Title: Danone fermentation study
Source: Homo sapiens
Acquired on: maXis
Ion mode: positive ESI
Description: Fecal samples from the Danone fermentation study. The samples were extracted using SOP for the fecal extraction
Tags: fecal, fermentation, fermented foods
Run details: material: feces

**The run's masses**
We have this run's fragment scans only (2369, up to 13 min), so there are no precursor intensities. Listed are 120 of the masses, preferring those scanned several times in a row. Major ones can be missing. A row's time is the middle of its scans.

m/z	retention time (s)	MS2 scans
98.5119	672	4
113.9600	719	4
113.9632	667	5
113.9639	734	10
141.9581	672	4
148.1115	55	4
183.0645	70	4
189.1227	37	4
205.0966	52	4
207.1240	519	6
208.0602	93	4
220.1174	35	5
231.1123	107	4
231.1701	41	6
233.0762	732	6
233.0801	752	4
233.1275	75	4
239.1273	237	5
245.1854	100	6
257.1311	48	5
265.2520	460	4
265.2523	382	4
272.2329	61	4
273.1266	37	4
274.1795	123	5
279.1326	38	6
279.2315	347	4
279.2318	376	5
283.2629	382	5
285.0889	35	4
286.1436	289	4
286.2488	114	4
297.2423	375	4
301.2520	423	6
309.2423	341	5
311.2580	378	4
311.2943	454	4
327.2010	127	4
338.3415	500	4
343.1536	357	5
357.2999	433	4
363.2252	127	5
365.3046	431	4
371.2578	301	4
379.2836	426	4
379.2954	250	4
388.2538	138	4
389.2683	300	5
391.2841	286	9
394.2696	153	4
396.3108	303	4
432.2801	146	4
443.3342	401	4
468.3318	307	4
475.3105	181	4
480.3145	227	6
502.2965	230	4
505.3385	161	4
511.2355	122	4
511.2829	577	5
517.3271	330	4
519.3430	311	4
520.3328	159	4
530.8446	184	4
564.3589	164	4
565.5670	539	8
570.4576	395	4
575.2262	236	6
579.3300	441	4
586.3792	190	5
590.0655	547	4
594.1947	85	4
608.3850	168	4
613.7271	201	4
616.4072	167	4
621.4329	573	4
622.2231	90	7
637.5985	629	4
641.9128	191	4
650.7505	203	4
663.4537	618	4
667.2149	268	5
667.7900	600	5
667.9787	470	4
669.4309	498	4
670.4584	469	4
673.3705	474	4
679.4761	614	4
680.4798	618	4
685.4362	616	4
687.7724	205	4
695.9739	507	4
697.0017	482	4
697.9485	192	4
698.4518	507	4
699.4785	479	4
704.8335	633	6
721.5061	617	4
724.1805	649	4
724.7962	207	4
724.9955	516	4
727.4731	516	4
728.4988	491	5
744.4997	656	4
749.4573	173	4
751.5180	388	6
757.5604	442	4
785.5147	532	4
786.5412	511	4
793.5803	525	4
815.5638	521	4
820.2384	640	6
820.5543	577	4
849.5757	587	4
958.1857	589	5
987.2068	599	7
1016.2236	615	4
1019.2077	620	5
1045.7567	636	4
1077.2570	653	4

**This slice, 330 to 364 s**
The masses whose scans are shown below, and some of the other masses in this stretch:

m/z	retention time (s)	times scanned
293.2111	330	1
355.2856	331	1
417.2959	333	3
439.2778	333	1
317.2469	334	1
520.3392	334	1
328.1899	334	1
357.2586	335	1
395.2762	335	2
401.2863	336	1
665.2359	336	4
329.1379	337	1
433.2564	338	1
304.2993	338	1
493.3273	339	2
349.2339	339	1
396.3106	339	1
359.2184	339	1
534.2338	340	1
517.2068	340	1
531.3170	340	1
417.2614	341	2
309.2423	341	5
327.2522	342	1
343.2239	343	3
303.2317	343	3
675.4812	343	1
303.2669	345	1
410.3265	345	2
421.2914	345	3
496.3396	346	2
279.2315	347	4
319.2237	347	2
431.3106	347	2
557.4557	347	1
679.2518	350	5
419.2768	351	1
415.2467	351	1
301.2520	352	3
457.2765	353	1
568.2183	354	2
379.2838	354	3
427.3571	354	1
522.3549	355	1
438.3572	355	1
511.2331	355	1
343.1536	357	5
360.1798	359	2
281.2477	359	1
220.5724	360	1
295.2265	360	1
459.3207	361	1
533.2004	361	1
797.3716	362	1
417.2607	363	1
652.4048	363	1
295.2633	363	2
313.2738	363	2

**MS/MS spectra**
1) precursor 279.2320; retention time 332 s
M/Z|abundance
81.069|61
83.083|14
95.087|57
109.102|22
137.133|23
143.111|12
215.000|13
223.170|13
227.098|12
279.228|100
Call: Neutral losses: C4H8 to 223.170. Small ions: 81.069 C6H9+.

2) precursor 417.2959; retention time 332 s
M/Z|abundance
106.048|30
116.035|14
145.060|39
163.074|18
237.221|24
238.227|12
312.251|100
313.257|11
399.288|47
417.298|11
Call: Best ion formula, uncertain: C21H41N2O6+. A better scan would help confirm this.
Assigned peaks: 116.035 C4H6NO3+; 145.060 C5H9N2O3+; 237.221 C16H29O+; 312.251 C18H34NO3+; 417.298 precursor

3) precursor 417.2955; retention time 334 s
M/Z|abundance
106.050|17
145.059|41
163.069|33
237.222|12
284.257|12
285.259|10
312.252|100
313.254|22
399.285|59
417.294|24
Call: Best ion formula, uncertain: C21H41N2O6+. A better scan would help confirm this.
Assigned peaks: 106.050 C3H8NO3+; 145.059 C5H9N2O3+; 284.257 C17H34NO2+; 312.252 C18H34NO3+; 399.285 C21H39N2O5+ loss of H2O; 417.294 precursor

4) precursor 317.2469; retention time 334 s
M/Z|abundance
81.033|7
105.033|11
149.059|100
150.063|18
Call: Ion formula C21H33O2+; adduct and structure open. A better scan would help confirm this.
Assigned peaks: 81.033 C5H5O+; 105.033 C7H5O+; 149.059 C9H9O2+

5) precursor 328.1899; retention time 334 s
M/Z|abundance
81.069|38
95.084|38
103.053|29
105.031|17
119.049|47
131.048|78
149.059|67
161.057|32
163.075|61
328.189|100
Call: Ion formula C20H26NO3+; adduct and structure open.
Assigned peaks: 81.069 C6H9+; 103.053 C8H7+; 119.049 C8H7O+; 131.048 C9H7O+; 149.059 C9H9O2+; 163.075 C10H11O2+; 328.189 precursor

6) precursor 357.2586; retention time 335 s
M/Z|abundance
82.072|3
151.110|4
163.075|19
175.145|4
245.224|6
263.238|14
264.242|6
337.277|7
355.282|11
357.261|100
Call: Unknown.

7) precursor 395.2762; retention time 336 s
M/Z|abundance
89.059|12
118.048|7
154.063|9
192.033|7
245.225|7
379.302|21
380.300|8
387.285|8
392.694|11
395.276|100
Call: Small ions: 89.059 C4H9O2+. Commonly read as 89.059 (polyethylene glycol unit), though other structures fit.

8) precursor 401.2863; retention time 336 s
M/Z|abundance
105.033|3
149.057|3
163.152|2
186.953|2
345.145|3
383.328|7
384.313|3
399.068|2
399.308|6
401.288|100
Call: Best ion formula, uncertain: C20H42NaO6+. Another ion of the same compound would help confirm this.

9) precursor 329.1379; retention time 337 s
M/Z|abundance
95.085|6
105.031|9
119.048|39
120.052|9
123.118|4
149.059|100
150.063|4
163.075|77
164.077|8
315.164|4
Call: [M+H]+ of C19H20O5; best candidate, uncertain: 2-(2-benzoyloxyethoxy)ethyl 4-methylbenzoate, Cc1ccc(C(=O)OCCOCCOC(=O)c2ccccc2)cc1. Likely class: Benzene and substituted derivatives.
Assigned peaks: 95.085 C7H11+; 119.048 C8H7O+; 149.059 C9H9O2+; 163.075 C10H11O2+
Candidates for C19H20O5 [M+H]+, with the chance of each: 0.59 2-(2-benzoyloxyethoxy)ethyl 4-methylbenzoate, Cc1ccc(C(=O)OCCOCCOC(=O)c2ccccc2)cc1; 0.41 none of these

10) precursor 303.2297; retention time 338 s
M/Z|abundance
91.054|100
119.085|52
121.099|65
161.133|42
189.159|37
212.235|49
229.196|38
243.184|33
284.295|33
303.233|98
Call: Best ion formula, uncertain: C20H31O2+. A better scan would help confirm this. Some main peaks are unassigned, so the spectrum may be mixed.

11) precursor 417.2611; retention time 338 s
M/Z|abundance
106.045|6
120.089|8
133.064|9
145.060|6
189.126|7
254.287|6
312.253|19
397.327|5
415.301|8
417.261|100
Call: Best ion formula, uncertain: C23H38NaO5+. A better scan would help confirm this.

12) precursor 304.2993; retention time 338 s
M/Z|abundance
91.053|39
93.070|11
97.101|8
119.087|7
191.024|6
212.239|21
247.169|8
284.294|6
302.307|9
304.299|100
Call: Best ion formula, uncertain: C21H38N+.

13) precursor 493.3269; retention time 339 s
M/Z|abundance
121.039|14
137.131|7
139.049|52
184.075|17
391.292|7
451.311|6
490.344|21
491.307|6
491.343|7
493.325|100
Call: Small ions: 139.049 C6H7N2O2+.

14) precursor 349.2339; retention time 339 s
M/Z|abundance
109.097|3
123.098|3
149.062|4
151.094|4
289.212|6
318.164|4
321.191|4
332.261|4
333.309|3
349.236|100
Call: Ion formula C19H34NaO4+; adduct and structure open. Another ion of the same compound would help confirm this.

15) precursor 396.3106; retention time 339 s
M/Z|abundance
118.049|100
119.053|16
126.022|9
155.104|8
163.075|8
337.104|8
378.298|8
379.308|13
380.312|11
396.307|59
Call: Ion formula C23H42NO4+; adduct and structure open.
Assigned peaks: 118.049 C4H8NO3+; 163.075 C10H11O2+; 378.298 C23H40NO3+ loss of H2O; 379.308 C23H41NO3+•; 396.307 precursor

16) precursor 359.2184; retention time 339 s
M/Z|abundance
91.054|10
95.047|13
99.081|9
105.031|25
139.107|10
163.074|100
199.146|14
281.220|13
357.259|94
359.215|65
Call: Small ions: 99.081 C6H11O+, 91.054 C7H7+.

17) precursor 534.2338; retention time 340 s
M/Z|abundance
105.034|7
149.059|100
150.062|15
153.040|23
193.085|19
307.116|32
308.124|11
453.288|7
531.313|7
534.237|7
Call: Best ion formula, uncertain: C27H36NO10+. Another ion of the same compound would help confirm this.
Assigned peaks: 149.059 C9H9O2+; 193.085 C11H13O3+; 307.116 C16H19O6+; 308.124 C16H20O6+•; 534.237 precursor

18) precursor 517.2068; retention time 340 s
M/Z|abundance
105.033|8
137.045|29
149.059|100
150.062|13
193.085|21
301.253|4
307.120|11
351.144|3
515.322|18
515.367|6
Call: Best ion formula, uncertain: C27H33O10+. Likely class: Benzene and substituted derivatives.
Assigned peaks: 105.033 C7H5O+; 137.045 C4H9O5+; 149.059 C9H9O2+; 193.085 C11H13O3+
Candidates for C27H32O10 [M+H]+, with the chance of each: 0.15 O=C(CCCC(=O)OCCOCCOC(=O)c1ccccc1)OCCOCCOC(=O)c1ccccc1 (in silico); 0.03 CC(C)(C(=O)OCCOCCOC(=O)c1ccccc1)C(=O)OCCOCCOC(=O)c1ccccc1 (in silico); 0.82 none of these

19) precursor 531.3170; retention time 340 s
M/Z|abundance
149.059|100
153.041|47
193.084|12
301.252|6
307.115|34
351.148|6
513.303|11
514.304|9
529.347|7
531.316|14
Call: Tentative formulas, best first: C28H43N4O6+ 0.25.

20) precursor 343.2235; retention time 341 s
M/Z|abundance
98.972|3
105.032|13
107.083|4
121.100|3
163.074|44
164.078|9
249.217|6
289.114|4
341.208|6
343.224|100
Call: Best ion formula, uncertain: C20H32NaO3+.
Assigned peaks: 121.100 C9H13+; 163.074 C10H11O2+; 343.224 precursor

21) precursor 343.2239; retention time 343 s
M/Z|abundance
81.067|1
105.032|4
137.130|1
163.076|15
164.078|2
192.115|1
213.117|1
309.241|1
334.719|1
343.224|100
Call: [M+Na]+ of C20H32O3, probably Grindelic acid, CC1=CCC2C(C)(C)CCCC2(C)C12CCC(C)(CC(=O)O)O2. A better scan would help confirm this.
Assigned peaks: 105.032 C7H5O+; 163.076 C10H11O2+; 343.224 precursor
Candidates for C20H32O3 [M+Na]+, with the chance of each: 0.74 Grindelic acid, CC1=CCC2C(C)(C)CCCC2(C)C12CCC(C)(CC(=O)O)O2; 0.26 none of these

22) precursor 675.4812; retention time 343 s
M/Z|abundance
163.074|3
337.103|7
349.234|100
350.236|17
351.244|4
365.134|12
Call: Best ion formula, uncertain: C38H68NaO8+.
Assigned peaks: 349.234 C19H34NaO4+

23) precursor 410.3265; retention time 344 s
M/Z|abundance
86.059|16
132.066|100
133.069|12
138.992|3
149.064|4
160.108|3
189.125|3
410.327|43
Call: Likely formula C24H43NO4 ([M+H]+, ion C24H44NO4+). A better scan would help confirm this.
Assigned peaks: 86.059 C4H8NO+; 132.066 C5H10NO3+; 410.327 precursor

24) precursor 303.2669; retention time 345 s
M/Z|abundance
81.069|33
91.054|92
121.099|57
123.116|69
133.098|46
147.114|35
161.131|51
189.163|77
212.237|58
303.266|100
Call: Ion formula C21H35O+; adduct and structure open.

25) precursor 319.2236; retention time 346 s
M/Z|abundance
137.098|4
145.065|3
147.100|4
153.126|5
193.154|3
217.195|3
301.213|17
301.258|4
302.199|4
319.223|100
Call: Best ion formula, uncertain: C18H32NaO3+. A better scan would help confirm this.

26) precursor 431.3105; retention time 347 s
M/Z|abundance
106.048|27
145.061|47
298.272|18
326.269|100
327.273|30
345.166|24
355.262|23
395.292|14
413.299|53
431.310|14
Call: Best ion formula, uncertain: C22H43N2O6+. A better scan would help confirm this.
Assigned peaks: 145.061 C5H9N2O3+; 298.272 C18H36NO2+; 326.269 C19H36NO3+; 413.299 C22H41N2O5+ loss of H2O; 431.310 precursor

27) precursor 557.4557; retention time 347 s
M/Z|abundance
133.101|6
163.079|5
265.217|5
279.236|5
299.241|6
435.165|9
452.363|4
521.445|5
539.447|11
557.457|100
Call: Best ion formula, uncertain: C36H61O4+.

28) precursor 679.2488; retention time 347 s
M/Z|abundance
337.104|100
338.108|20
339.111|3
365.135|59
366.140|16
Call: Best ion formula, uncertain: C38H40NaO10+. Another ion of the same compound would help confirm this.
Assigned peaks: 337.104 C18H18NaO5+

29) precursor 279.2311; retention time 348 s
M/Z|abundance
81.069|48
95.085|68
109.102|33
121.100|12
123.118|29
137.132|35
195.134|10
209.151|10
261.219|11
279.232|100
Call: Probably FA 18:3, C18H30O2, as [M+H]+.
Assigned peaks: 81.069 C6H9+; 95.085 C7H11+; 109.102 C8H13+; 137.132 C10H17+; 261.219 C18H29O+ loss of H2O; 279.232 precursor

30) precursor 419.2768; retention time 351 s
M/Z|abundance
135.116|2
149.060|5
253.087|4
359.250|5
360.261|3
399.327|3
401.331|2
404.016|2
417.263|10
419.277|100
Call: Best ion formula, uncertain: C25H39O5+. A better scan would help confirm this.

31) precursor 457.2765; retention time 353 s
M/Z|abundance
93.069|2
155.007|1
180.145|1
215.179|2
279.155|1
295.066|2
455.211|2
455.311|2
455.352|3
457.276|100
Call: Best ion formula, uncertain: C22H42NaO8+. Another ion of the same compound would help confirm this.

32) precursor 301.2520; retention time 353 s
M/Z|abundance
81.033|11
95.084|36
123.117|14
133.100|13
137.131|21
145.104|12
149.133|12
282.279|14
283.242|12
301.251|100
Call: Best ion formula, uncertain: C21H33O+.

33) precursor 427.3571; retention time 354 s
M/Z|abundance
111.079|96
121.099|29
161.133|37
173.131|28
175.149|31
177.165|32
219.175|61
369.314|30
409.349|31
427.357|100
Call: Ion formula C29H47O2+; adduct and structure open.

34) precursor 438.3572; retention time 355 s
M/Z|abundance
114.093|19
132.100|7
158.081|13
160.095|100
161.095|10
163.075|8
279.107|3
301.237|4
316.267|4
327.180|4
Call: Tentative formulas, best first: C26H48NO4+ 0.76. Top candidate: [M+H]+ of C26H47NO4. If C26H48NO4+: assigned product ions: 163.075 C10H11O2+, 161.095 C11H13O+, 160.095 C7H14NO3+, 158.081 C7H12NO3+.

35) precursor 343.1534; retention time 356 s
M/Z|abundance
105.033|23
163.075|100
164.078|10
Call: [M+H]+ of C20H22O5; probably Di(propylene glycol) dibenzoate, CC(COCC(C)OC(=O)c1ccccc1)OC(=O)c1ccccc1 or a near isomer. Likely class: Benzene and substituted derivatives.
Assigned peaks: 105.033 C7H5O+; 163.075 C10H11O2+
Candidates for C20H22O5 [M+H]+, with the chance of each: 0.34 Di(propylene glycol) dibenzoate, CC(COCC(C)OC(=O)c1ccccc1)OC(=O)c1ccccc1; 0.11 2-(2-benzoyloxypropoxy)propyl benzoate, CC(COC(=O)c1ccccc1)OCC(C)OC(=O)c1ccccc1; 0.10 3-(3-benzoyloxypropoxy)propyl benzoate, O=C(OCCCOCCCOC(=O)c1ccccc1)c1ccccc1; 0.09 2-(1-benzoyloxypropan-2-yloxy)propyl benzoate, CC(COC(=O)c1ccccc1)OC(C)COC(=O)c1ccccc1; 0.36 none of these

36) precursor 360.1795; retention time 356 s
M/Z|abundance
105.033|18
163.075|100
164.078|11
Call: Appears at about the same time as scan 35, and together they fit one molecule, C20H22O5, as [M+H]+ there and [M+NH4]+ here. [M+NH4]+ of C20H22O5; best candidate, uncertain: Di(propylene glycol) dibenzoate, CC(COCC(C)OC(=O)c1ccccc1)OC(=O)c1ccccc1. Likely class: Benzene and substituted derivatives.
Assigned peaks: 105.033 C7H5O+; 163.075 C10H11O2+
Candidates for C20H22O5 [M+NH4]+, with the chance of each: 0.51 Di(propylene glycol) dibenzoate, CC(COCC(C)OC(=O)c1ccccc1)OC(=O)c1ccccc1; 0.14 2-(2-benzoyloxypropoxy)propyl benzoate, CC(COC(=O)c1ccccc1)OCC(C)OC(=O)c1ccccc1; 0.06 2-(1-benzoyloxypropan-2-yloxy)propyl benzoate, CC(COC(=O)c1ccccc1)OC(C)COC(=O)c1ccccc1; 0.04 3-(3-benzoyloxypropoxy)propyl benzoate, O=C(OCCCOCCCOC(=O)c1ccccc1)c1ccccc1; 0.25 none of these

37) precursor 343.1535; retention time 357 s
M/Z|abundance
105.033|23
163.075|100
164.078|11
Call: [M+H]+ of C20H22O5; probably Di(propylene glycol) dibenzoate, CC(COCC(C)OC(=O)c1ccccc1)OC(=O)c1ccccc1 or a near isomer. Likely class: Benzene and substituted derivatives.
Assigned peaks: 105.033 C7H5O+; 163.075 C10H11O2+
Candidates for C20H22O5 [M+H]+, with the chance of each: 0.34 Di(propylene glycol) dibenzoate, CC(COCC(C)OC(=O)c1ccccc1)OC(=O)c1ccccc1; 0.11 2-(2-benzoyloxypropoxy)propyl benzoate, CC(COC(=O)c1ccccc1)OCC(C)OC(=O)c1ccccc1; 0.10 3-(3-benzoyloxypropoxy)propyl benzoate, O=C(OCCCOCCCOC(=O)c1ccccc1)c1ccccc1; 0.09 2-(1-benzoyloxypropan-2-yloxy)propyl benzoate, CC(COC(=O)c1ccccc1)OC(C)COC(=O)c1ccccc1; 0.36 none of these

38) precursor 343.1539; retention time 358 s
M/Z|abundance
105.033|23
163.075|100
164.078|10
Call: [M+H]+ of C20H22O5; probably Di(propylene glycol) dibenzoate, CC(COCC(C)OC(=O)c1ccccc1)OC(=O)c1ccccc1 or a near isomer. Likely class: Benzene and substituted derivatives.
Assigned peaks: 105.033 C7H5O+; 163.075 C10H11O2+
Candidates for C20H22O5 [M+H]+, with the chance of each: 0.34 Di(propylene glycol) dibenzoate, CC(COCC(C)OC(=O)c1ccccc1)OC(=O)c1ccccc1; 0.11 2-(2-benzoyloxypropoxy)propyl benzoate, CC(COC(=O)c1ccccc1)OCC(C)OC(=O)c1ccccc1; 0.10 3-(3-benzoyloxypropoxy)propyl benzoate, O=C(OCCCOCCCOC(=O)c1ccccc1)c1ccccc1; 0.09 2-(1-benzoyloxypropan-2-yloxy)propyl benzoate, CC(COC(=O)c1ccccc1)OC(C)COC(=O)c1ccccc1; 0.36 none of these

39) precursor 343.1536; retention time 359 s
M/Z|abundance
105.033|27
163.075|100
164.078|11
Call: [M+H]+ of C20H22O5; probably Di(propylene glycol) dibenzoate, CC(COCC(C)OC(=O)c1ccccc1)OC(=O)c1ccccc1 or a near isomer. Likely class: Benzene and substituted derivatives.
Assigned peaks: 105.033 C7H5O+; 163.075 C10H11O2+
Candidates for C20H22O5 [M+H]+, with the chance of each: 0.34 Di(propylene glycol) dibenzoate, CC(COCC(C)OC(=O)c1ccccc1)OC(=O)c1ccccc1; 0.11 2-(2-benzoyloxypropoxy)propyl benzoate, CC(COC(=O)c1ccccc1)OCC(C)OC(=O)c1ccccc1; 0.10 3-(3-benzoyloxypropoxy)propyl benzoate, O=C(OCCCOCCCOC(=O)c1ccccc1)c1ccccc1; 0.09 2-(1-benzoyloxypropan-2-yloxy)propyl benzoate, CC(COC(=O)c1ccccc1)OC(C)COC(=O)c1ccccc1; 0.36 none of these

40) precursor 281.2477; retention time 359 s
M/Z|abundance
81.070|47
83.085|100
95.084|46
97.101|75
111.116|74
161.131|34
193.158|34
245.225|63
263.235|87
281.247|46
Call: Likely formula C18H32O2 ([M+H]+, ion C18H33O2+). Likely class: Fatty Acyls.
Assigned peaks: 81.070 C6H9+; 83.085 C6H11+; 95.084 C7H11+; 97.101 C7H13+; 111.116 C8H15+; 193.158 C13H21O+ loss of C5H12O; 245.225 C18H29+ loss of 2 H2O; 281.247 precursor

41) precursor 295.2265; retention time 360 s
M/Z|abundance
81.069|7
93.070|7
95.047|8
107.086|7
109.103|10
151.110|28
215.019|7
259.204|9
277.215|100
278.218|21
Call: Ion formula C18H31O3+; adduct and structure open. A better scan would help confirm this.
Assigned peaks: 81.069 C6H9+; 93.070 C7H9+; 107.086 C8H11+; 151.110 C10H15O+; 259.204 C18H27O+ loss of 2 H2O; 277.215 C18H29O2+ loss of H2O

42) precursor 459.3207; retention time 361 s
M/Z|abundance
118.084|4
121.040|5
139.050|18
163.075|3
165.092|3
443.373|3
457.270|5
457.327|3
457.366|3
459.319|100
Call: Best ion formula, uncertain: C27H43N2O4+.

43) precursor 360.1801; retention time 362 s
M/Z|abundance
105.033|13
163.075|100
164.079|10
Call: Comes out with scan 35, and the two masses fit one molecule, C20H22O5, as [M+H]+ there and [M+NH4]+ here. [M+NH4]+ of C20H22O5; best candidate, uncertain: Di(propylene glycol) dibenzoate, CC(COCC(C)OC(=O)c1ccccc1)OC(=O)c1ccccc1. Likely class: Benzene and substituted derivatives.
Assigned peaks: 105.033 C7H5O+; 163.075 C10H11O2+
Candidates for C20H22O5 [M+NH4]+, with the chance of each: 0.51 Di(propylene glycol) dibenzoate, CC(COCC(C)OC(=O)c1ccccc1)OC(=O)c1ccccc1; 0.14 2-(2-benzoyloxypropoxy)propyl benzoate, CC(COC(=O)c1ccccc1)OCC(C)OC(=O)c1ccccc1; 0.06 2-(1-benzoyloxypropan-2-yloxy)propyl benzoate, CC(COC(=O)c1ccccc1)OC(C)COC(=O)c1ccccc1; 0.04 3-(3-benzoyloxypropoxy)propyl benzoate, O=C(OCCCOCCCOC(=O)c1ccccc1)c1ccccc1; 0.25 none of these

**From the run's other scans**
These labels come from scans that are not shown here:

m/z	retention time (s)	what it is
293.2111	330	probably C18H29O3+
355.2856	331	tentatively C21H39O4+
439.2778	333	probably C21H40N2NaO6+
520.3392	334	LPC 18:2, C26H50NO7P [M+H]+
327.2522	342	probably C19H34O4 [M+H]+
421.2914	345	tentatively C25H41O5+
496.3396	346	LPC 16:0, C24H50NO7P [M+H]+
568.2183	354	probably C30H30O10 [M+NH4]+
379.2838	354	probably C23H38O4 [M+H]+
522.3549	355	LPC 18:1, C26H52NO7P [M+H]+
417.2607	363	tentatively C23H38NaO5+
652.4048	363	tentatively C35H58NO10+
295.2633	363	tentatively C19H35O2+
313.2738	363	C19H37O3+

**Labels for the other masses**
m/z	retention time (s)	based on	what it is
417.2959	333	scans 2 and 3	tentatively C21H41N2O6+
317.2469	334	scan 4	probably C21H33O2+
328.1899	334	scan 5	C20H26NO3+
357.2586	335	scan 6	no label
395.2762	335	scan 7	no label
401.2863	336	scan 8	tentatively C20H42NaO6+
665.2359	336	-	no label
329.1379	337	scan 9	tentatively 2-(2-benzoyloxyethoxy)ethyl 4-methylbenzoate, C19H20O5 [M+H]+, usually a lab contaminant
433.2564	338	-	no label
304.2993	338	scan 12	tentatively C21H38N+
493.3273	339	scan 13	no label
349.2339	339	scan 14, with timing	probably [M+Na]+ of the molecule that gives 327.2522 (C19H34O4)
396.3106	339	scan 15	C23H42NO4+
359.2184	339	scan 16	no label
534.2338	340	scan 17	tentatively C27H36NO10+
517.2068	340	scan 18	tentatively C27H33O10+
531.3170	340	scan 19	no label
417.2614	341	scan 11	tentatively C23H38NaO5+
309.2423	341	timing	probably [M+H-H2O]+ of the molecule that gives 327.2522 (C19H34O4)
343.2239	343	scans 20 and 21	likely Grindelic acid, C20H32O3 [M+Na]+
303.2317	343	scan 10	tentatively C20H31O2+ (the spectrum may be mixed)
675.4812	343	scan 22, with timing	probably [2M+Na]+ of the molecule that gives 327.2522 (C19H34O4)
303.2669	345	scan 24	probably C21H35O+
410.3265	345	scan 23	probably C24H43NO4 [M+H]+
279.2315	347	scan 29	likely FA 18:3, C18H30O2 [M+H]+
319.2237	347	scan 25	tentatively C18H32NaO3+
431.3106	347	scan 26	tentatively C22H43N2O6+
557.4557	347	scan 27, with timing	probably [2M+H]+ of the molecule that gives 279.2315 (likely FA 18:3)
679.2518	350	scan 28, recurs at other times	tentatively C38H40NaO10+ (perhaps background, or a peak's tail)
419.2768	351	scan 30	tentatively C25H39O5+
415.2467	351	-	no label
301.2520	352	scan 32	tentatively C21H33O+
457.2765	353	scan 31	tentatively C22H42NaO8+
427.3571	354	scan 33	probably C29H47O2+
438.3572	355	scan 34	no label
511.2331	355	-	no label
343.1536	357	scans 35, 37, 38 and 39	likely Di(propylene glycol) dibenzoate or an isomer, C20H22O5 [M+H]+, usually a lab contaminant
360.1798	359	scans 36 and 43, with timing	probably [M+NH4]+ of the molecule that gives 343.1536 (likely Di(propylene glycol) dibenzoate or an isomer), usually a lab contaminant
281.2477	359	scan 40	probably C18H32O2 [M+H]+
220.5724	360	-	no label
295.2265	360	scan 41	probably C18H31O3+
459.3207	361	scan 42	tentatively C27H43N2O4+
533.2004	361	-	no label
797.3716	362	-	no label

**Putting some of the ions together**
- At 342 s, 4 masses probably come from one molecule, C19H34O4: 327.2522 [M+H]+, 349.2339 [M+Na]+, 309.2423 [M+H-H2O]+ and 675.4812 [2M+Na]+.
- At 347 s, 2 masses probably come from one molecule, likely FA 18:3 (C18H30O2): 279.2315 [M+H]+ and 557.4557 [2M+H]+.
- At 357 s, 2 masses probably come from one molecule, likely Di(propylene glycol) dibenzoate or an isomer (C20H22O5), usually a lab contaminant: 343.1536 [M+H]+ and 360.1798 [M+NH4]+.